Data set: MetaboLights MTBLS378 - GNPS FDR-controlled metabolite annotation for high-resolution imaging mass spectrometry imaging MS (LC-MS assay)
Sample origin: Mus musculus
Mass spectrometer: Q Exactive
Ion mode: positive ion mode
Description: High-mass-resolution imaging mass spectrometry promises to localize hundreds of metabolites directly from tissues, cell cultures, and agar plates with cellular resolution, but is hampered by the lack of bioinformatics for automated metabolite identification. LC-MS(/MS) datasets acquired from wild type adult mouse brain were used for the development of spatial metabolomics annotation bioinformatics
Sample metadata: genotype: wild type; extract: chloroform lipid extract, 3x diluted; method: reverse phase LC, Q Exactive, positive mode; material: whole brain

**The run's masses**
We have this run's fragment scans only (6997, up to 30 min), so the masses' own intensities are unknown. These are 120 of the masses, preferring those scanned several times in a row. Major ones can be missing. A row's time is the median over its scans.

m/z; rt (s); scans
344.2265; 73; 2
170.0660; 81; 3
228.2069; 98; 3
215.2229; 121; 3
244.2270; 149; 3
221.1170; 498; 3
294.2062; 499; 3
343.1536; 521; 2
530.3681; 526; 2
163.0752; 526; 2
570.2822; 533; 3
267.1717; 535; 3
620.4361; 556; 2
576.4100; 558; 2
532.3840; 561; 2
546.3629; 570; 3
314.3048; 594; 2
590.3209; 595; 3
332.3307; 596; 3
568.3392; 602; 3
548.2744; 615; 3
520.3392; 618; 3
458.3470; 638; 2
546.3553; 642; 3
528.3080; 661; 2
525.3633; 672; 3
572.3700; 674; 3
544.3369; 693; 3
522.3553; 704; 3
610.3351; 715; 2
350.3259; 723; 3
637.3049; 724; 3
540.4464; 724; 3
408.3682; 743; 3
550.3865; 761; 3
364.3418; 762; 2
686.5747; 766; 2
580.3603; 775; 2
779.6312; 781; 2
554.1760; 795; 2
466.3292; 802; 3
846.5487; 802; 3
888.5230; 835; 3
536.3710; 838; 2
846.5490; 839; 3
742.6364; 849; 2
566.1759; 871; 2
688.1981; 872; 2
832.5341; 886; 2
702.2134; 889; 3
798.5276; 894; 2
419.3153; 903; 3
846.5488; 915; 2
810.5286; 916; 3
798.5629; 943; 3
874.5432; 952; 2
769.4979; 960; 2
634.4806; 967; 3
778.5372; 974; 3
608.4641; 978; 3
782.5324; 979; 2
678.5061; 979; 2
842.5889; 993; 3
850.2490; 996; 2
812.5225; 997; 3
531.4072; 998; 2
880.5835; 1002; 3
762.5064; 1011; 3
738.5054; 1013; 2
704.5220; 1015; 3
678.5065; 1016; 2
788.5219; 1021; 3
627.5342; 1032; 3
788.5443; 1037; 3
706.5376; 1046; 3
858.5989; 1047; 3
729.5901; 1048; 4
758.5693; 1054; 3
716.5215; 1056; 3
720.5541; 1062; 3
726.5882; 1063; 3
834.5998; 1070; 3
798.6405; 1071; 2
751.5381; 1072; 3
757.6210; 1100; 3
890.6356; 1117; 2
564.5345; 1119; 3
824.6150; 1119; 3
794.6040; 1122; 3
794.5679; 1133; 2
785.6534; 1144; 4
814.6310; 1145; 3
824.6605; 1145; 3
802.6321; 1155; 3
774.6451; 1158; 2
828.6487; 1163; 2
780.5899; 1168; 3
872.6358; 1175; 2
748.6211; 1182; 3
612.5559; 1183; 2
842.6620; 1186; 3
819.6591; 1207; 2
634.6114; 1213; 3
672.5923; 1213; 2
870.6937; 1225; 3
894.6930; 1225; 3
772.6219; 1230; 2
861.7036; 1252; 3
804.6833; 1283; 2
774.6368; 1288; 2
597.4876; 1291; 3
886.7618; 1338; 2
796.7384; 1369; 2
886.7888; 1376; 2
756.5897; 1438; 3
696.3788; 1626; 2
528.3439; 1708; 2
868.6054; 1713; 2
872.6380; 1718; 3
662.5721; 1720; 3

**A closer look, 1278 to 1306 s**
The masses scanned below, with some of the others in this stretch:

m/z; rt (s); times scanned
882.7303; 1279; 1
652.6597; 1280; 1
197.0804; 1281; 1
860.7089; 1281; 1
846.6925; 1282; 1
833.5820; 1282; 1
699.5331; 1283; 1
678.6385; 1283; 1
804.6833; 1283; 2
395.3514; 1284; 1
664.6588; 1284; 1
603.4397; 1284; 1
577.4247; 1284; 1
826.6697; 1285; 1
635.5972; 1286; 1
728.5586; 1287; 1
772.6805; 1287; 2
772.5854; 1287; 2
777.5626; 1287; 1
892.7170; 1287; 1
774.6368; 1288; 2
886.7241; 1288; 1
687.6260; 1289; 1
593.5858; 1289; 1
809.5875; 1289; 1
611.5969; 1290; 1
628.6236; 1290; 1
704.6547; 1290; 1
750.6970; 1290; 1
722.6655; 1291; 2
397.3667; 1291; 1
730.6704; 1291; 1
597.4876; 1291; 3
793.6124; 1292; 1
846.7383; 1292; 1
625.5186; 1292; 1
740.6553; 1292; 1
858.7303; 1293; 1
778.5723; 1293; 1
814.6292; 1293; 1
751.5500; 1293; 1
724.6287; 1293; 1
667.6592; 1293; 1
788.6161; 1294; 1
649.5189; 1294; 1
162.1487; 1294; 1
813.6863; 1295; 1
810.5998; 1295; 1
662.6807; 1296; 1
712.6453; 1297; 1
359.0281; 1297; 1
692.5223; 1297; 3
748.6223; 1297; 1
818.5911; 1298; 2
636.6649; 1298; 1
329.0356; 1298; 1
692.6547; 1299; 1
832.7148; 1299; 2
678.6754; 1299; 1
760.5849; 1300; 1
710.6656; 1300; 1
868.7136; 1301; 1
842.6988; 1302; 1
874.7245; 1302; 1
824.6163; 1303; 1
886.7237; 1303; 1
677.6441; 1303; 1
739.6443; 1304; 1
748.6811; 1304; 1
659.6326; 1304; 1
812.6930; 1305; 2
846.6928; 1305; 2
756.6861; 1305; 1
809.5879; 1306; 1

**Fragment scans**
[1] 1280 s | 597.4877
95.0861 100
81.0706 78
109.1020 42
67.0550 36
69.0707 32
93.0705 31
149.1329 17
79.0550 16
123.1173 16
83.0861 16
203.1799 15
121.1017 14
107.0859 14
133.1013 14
Ion formula probably C39H65O4+. This scan alone may not settle the call.
Peaks:
67.0550 C5H7+
69.0707 C5H9+
79.0550 C6H7+
81.0706 C6H9+
83.0861 C6H11+
93.0705 C7H9+
95.0861 C7H11+
107.0859 C8H11+
109.1020 C8H13+
121.1017 C9H13+
123.1173 C9H15+
133.1013 C10H13+
149.1329 C11H17+
203.1799 C15H23+

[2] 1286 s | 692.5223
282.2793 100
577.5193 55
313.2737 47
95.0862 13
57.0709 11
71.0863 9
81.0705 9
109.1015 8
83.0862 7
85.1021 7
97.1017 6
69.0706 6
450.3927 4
Composition C37H75NO8P+; not identified further. Class: Glycerophospholipids.
Peaks:
57.0709 C4H9+
69.0706 C5H9+
71.0863 C5H11+
81.0705 C6H9+
83.0862 C6H11+
85.1021 C6H13+
95.0862 C7H11+
97.1017 C7H13+
109.1015 C8H13+
282.2793 C18H36NO+
313.2737 C19H37O3+

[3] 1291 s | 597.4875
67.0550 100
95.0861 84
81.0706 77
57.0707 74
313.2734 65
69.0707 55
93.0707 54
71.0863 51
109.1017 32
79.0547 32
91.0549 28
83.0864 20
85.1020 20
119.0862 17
Composition C39H65O4+; not identified further.
Peaks:
57.0707 C4H9+
67.0550 C5H7+
69.0707 C5H9+
71.0863 C5H11+
79.0547 C6H7+
81.0706 C6H9+
83.0864 C6H11+
85.1020 C6H13+
91.0549 C7H7+
93.0707 C7H9+
95.0861 C7H11+
109.1017 C8H13+
119.0862 C9H11+

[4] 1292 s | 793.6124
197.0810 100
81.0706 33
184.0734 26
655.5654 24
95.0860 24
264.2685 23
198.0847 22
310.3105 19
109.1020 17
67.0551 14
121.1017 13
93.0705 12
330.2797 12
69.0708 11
Ion formula probably C49H86KO5+.
Peaks:
67.0551 C5H7+
69.0708 C5H9+
81.0706 C6H9+
93.0705 C7H9+
95.0860 C7H11+
109.1020 C8H13+
121.1017 C9H13+
197.0810 C10H13O4+

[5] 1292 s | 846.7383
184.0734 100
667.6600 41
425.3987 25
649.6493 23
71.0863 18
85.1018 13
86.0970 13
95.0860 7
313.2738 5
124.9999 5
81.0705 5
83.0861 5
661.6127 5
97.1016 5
Small ions: 95.0860 C7H11+, 86.0970 C5H12N+, 85.1018 C6H13+, 71.0863 C5H11+.

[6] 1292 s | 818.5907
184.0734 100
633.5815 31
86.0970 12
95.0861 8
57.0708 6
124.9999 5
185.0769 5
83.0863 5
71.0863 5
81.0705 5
[M+H]+ of PS 38:1, C44H84NO10P (rule-based lipid annotation).
Peaks:
57.0708 C4H9+
71.0863 C5H11+
81.0705 C6H9+
83.0863 C6H11+
95.0861 C7H11+

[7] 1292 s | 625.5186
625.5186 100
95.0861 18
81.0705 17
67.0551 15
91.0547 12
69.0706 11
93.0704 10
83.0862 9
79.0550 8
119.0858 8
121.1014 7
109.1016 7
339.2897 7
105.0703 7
Ion C41H69O4+, likely [M+H-H2O]+ of C41H70O5; structure open. Class: Glycerolipids.
Peaks:
67.0551 C5H7+
69.0706 C5H9+
79.0550 C6H7+
81.0705 C6H9+
83.0862 C6H11+
91.0547 C7H7+
93.0704 C7H9+
95.0861 C7H11+
105.0703 C8H9+
109.1016 C8H13+
119.0858 C9H11+
121.1014 C9H13+
339.2897 C21H39O3+
625.5186 precursor

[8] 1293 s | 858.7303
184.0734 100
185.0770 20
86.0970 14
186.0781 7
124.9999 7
Level 3: PC O-42:1 | C50H100NO7P | [M+H]+. Sum composition; the individual chains are not resolved.
Peaks:
86.0970 C5H12N+
124.9999 C2H6O4P+

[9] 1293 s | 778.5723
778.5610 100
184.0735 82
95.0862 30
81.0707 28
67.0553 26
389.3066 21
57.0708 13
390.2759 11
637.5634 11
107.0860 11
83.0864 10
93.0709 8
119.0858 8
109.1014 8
Formula only (level 4): ion C45H81NO7P+; adduct uncertain.
Peaks:
57.0708 C4H9+
67.0553 C5H7+
81.0707 C6H9+
83.0864 C6H11+
93.0709 C7H9+
95.0862 C7H11+
107.0860 C8H11+
109.1014 C8H13+
119.0858 C9H11+
389.3066 C25H41O3+

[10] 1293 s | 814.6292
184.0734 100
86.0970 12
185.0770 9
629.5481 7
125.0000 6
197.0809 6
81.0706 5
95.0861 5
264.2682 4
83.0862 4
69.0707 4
phosphatidylcholine; PC 38:2; C46H88NO8P; [M+H]+.
Peaks:
69.0707 C5H9+
81.0706 C6H9+
83.0862 C6H11+
86.0970 C5H12N+
95.0861 C7H11+
125.0000 C2H6O4P+
197.0809 C10H13O4+

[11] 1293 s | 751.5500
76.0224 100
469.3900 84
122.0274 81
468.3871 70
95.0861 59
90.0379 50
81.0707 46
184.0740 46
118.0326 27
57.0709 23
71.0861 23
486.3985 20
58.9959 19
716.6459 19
Small ions: 95.0861 C7H11+, 81.0707 C6H9+, 71.0861 C5H11+.

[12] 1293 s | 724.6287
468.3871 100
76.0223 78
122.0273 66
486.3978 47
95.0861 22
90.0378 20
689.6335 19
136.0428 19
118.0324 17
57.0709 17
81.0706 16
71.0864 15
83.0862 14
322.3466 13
Small ions: 95.0861 C7H11+, 83.0862 C6H11+, 81.0706 C6H9+, 71.0864 C5H11+.

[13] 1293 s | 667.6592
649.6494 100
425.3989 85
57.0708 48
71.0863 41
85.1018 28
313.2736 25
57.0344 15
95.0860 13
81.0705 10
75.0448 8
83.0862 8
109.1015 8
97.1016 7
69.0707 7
Composition C43H87O4+; not identified further. Class: Glycerolipids.
Peaks:
57.0344 C3H5O+
57.0708 C4H9+
69.0707 C5H9+
71.0863 C5H11+
75.0448 C3H7O2+
81.0705 C6H9+
83.0862 C6H11+
85.1018 C6H13+
95.0860 C7H11+
97.1016 C7H13+
109.1015 C8H13+
425.3989 C27H53O3+
649.6494 C43H85O3+ loss of H2O

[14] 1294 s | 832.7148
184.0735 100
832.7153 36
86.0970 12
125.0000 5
ether phosphatidylcholine; PC O-40:0; C48H98NO7P; [M+H]+. Sum composition; the individual chains are not resolved.
Peaks:
86.0970 C5H12N+
125.0000 C2H6O4P+
832.7153 precursor

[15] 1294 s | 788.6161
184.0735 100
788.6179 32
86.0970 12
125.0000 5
phosphatidylcholine; PC 36:1; C44H86NO8P; [M+H]+.
Peaks:
86.0970 C5H12N+
125.0000 C2H6O4P+
788.6179 precursor

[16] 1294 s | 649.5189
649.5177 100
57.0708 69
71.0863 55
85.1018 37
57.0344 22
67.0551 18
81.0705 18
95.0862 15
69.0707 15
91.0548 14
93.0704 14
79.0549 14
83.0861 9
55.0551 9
Tentative formulas, best first: C43H69O4+ 0.78. The first would be C43H68O4 as [M+H]+. Under C43H69O4+: fragment formulas: 95.0862 C7H11+, 93.0704 C7H9+, 91.0548 C7H7+, 85.1018 C6H13+, 83.0861 C6H11+, 81.0705 C6H9+, 79.0549 C6H7+, 71.0863 C5H11+, 69.0707 C5H9+, 67.0551 C5H7+, 57.0708 C4H9+, 57.0344 C3H5O+, 55.0551 C4H7+.

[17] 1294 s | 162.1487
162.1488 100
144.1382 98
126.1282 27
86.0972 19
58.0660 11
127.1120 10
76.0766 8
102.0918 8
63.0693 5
Composition C8H20NO2+; not identified further.
Peaks:
58.0660 C3H8N+
76.0766 C3H10NO+ loss of C5H10O
86.0972 C5H12N+ loss of C3H8O2
102.0918 C5H12NO+ loss of C3H8O
126.1282 C8H16N+ loss of 2 H2O
127.1120 C8H15O+ loss of H2O + NH3
144.1382 C8H18NO+ loss of H2O
162.1488 precursor

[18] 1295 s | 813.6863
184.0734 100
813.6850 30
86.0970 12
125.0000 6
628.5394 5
Level 3: SM 42:2;O2 | C47H93N2O6P | [M+H]+. Sum composition; the individual chains are not resolved.
Peaks:
86.0970 C5H12N+
125.0000 C2H6O4P+
813.6850 precursor

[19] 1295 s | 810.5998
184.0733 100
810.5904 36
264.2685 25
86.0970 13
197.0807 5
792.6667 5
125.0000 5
[M+H]+ of PC 38:4, C46H84NO8P (rule-based lipid annotation).
Peaks:
86.0970 C5H12N+
125.0000 C2H6O4P+
197.0807 C10H13O4+
264.2685 C18H34N+

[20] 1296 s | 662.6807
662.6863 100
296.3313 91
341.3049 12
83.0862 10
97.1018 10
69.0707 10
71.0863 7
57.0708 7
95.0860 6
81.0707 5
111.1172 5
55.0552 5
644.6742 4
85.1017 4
Ion formula probably C44H88NO2+.
Peaks:
55.0552 C4H7+
57.0708 C4H9+
69.0707 C5H9+
71.0863 C5H11+
81.0707 C6H9+
83.0862 C6H11+
85.1017 C6H13+
95.0860 C7H11+
97.1018 C7H13+
111.1172 C8H15+
296.3313 C20H42N+
644.6742 C44H86NO+ loss of H2O
662.6863 precursor

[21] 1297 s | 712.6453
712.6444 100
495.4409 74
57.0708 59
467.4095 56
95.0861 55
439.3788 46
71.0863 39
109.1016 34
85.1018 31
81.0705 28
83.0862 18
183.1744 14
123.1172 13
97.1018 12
Level 3: TG 40:0 | C43H82O6 | [M+NH4]+.
Peaks:
57.0708 C4H9+
71.0863 C5H11+
81.0705 C6H9+
83.0862 C6H11+
85.1018 C6H13+
95.0861 C7H11+
97.1018 C7H13+
109.1016 C8H13+
123.1172 C9H15+
183.1744 C12H23O+
439.3788 C27H51O4+
467.4095 C29H55O4+
495.4409 C31H59O4+
712.6444 precursor

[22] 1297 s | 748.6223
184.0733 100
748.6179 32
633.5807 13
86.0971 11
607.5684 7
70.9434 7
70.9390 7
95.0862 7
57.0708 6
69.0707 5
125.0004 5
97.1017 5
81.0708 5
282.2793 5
Lipid: PC O-34:0 (C42H86NO7P, [M+H]+).
Peaks:
57.0708 C4H9+
69.0707 C5H9+
81.0708 C6H9+
86.0971 C5H12N+
95.0862 C7H11+
97.1017 C7H13+
125.0004 C2H6O4P+
282.2793 C18H36NO+
607.5684 C39H75O4+
748.6179 precursor

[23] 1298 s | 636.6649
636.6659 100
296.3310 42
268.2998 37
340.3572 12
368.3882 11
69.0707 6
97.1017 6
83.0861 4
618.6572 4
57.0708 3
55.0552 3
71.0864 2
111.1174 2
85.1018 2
Composition C42H86NO2+; not identified further.

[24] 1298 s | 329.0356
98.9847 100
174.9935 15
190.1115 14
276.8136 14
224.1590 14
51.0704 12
Tentative formulas, best first: C13H14ClN2O4S+ 0.23.

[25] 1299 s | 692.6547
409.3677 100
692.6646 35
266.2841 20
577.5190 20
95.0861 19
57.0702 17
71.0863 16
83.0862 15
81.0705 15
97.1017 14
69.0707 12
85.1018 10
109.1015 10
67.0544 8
Ion formula probably C44H86NO4+.
Peaks:
57.0702 C4H9+
67.0544 C5H7+
69.0707 C5H9+
71.0863 C5H11+
81.0705 C6H9+
83.0862 C6H11+
85.1018 C6H13+
95.0861 C7H11+
97.1017 C7H13+
109.1015 C8H13+
409.3677 C26H49O3+
577.5190 C37H69O4+
692.6646 precursor

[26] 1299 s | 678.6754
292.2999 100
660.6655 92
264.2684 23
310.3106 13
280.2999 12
Ion C44H88NO3+, likely [M+H]+ of C44H87NO3; structure open. Class: Sphingolipids.
Peaks:
280.2999 C19H38N+
292.2999 C20H38N+
310.3106 C20H40NO+
660.6655 C44H86NO2+ loss of H2O

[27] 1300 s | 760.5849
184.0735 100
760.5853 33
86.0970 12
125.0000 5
PC 34:1, C42H82NO8P, [M+H]+; phosphatidylcholine by its class-specific fragments.
Peaks:
86.0970 C5H12N+
125.0000 C2H6O4P+
760.5853 precursor

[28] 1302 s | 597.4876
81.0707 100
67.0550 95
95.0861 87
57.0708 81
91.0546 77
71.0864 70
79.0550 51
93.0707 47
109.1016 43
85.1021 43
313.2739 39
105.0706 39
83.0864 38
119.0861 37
Composition C39H65O4+; not identified further.
Peaks:
57.0708 C4H9+
67.0550 C5H7+
71.0864 C5H11+
79.0550 C6H7+
81.0707 C6H9+
83.0864 C6H11+
85.1021 C6H13+
91.0546 C7H7+
93.0707 C7H9+
95.0861 C7H11+
105.0706 C8H9+
109.1016 C8H13+
119.0861 C9H11+
313.2739 C19H37O3+

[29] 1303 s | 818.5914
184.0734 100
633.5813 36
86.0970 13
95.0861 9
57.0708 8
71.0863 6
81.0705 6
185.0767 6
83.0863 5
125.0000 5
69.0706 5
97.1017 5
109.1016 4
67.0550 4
[M+H]+ of PS 38:1, C44H84NO10P (rule-based lipid annotation).
Peaks:
57.0708 C4H9+
67.0550 C5H7+
69.0706 C5H9+
71.0863 C5H11+
81.0705 C6H9+
83.0863 C6H11+
95.0861 C7H11+
97.1017 C7H13+
109.1016 C8H13+

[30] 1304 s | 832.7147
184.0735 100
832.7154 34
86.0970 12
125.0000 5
ether phosphatidylcholine; PC O-40:0; C48H98NO7P; [M+H]+. Sum composition; the individual chains are not resolved.
Peaks:
86.0970 C5H12N+
125.0000 C2H6O4P+
832.7154 precursor

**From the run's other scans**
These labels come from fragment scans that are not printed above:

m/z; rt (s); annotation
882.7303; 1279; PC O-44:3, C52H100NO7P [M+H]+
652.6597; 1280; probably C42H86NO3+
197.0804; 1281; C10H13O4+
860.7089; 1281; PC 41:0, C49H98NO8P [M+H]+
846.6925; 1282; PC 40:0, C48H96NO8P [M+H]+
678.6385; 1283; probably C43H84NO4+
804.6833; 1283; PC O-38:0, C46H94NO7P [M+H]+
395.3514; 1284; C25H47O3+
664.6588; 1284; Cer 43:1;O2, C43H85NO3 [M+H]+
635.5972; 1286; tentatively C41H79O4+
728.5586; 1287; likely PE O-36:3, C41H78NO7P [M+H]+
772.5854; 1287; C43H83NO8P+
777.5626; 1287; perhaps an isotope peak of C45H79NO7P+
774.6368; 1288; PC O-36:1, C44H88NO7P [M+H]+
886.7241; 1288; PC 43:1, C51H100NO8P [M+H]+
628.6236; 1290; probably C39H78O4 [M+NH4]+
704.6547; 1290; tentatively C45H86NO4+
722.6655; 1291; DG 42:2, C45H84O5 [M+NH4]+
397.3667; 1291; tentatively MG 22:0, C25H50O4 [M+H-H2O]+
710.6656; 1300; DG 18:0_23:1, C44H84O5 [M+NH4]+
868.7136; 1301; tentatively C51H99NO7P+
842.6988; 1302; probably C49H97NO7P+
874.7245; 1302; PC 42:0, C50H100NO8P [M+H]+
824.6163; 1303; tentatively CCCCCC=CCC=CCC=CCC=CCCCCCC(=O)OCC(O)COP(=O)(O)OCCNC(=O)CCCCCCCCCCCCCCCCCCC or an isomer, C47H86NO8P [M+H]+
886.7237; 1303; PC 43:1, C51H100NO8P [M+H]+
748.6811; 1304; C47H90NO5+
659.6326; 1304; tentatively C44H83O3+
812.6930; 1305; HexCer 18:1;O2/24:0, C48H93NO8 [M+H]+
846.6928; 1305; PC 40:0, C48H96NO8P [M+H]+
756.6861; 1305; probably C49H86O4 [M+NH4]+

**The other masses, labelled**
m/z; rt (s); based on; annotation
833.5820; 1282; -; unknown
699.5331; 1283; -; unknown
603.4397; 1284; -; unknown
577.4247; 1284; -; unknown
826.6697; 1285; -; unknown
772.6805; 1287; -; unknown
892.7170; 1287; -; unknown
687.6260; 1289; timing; probably [M+H-H2O]+ of the molecule that gives 722.6655 (DG 42:2)
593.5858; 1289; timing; probably [M+H-H2O]+ of the molecule that gives 628.6236 (C39H78O4)
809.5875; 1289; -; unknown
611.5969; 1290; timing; probably [M+H]+ of the molecule that gives 628.6236 (C39H78O4)
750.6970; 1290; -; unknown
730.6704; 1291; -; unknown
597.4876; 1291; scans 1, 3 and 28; tentatively C39H65O4+
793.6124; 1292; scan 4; tentatively C49H86KO5+
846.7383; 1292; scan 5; unknown
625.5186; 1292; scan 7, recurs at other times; probably C41H70O5 [M+H-H2O]+ (perhaps background, or a peak's tail)
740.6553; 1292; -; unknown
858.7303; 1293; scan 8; PC O-42:1, C50H100NO7P [M+H]+
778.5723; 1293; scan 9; C45H81NO7P+
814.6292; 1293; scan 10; PC 38:2, C46H88NO8P [M+H]+
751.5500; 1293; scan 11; unknown
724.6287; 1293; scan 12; unknown
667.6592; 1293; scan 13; C43H87O4+
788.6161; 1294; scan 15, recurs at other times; PC 36:1, C44H86NO8P [M+H]+ (perhaps background, or a peak's tail)
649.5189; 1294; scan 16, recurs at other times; unknown (perhaps background, or a peak's tail)
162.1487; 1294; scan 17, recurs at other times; C8H20NO2+ (perhaps background, or a peak's tail)
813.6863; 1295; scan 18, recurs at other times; SM 42:2;O2, C47H93N2O6P [M+H]+ (perhaps background, or a peak's tail)
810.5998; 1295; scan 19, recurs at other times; PC 38:4, C46H84NO8P [M+H]+ (perhaps background, or a peak's tail)
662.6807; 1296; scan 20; tentatively C44H88NO2+
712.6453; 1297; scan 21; TG 40:0, C43H82O6 [M+NH4]+
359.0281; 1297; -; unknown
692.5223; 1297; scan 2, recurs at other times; C37H75NO8P+ (perhaps background, or a peak's tail)
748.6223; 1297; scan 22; PC O-34:0, C42H86NO7P [M+H]+
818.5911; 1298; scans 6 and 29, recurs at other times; PS 38:1, C44H84NO10P [M+H]+ (perhaps background, or a peak's tail)
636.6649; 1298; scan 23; probably C42H86NO2+
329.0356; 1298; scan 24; unknown
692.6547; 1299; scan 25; tentatively C44H86NO4+
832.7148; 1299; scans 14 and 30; PC O-40:0, C48H98NO7P [M+H]+
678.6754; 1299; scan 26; probably C44H87NO3 [M+H]+
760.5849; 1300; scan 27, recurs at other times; PC 34:1, C42H82NO8P [M+H]+ (perhaps background, or a peak's tail)
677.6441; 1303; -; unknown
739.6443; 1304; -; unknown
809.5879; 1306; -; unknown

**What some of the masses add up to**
- At 1290 s, 3 masses probably come from one molecule, C39H78O4: 628.6236 [M+NH4]+, 611.5969 [M+H]+ and 593.5858 [M+H-H2O]+.
- At 1291 s, 2 masses probably come from one molecule, DG 42:2 (C45H84O5): 722.6655 [M+NH4]+ and 687.6260 [M+H-H2O]+.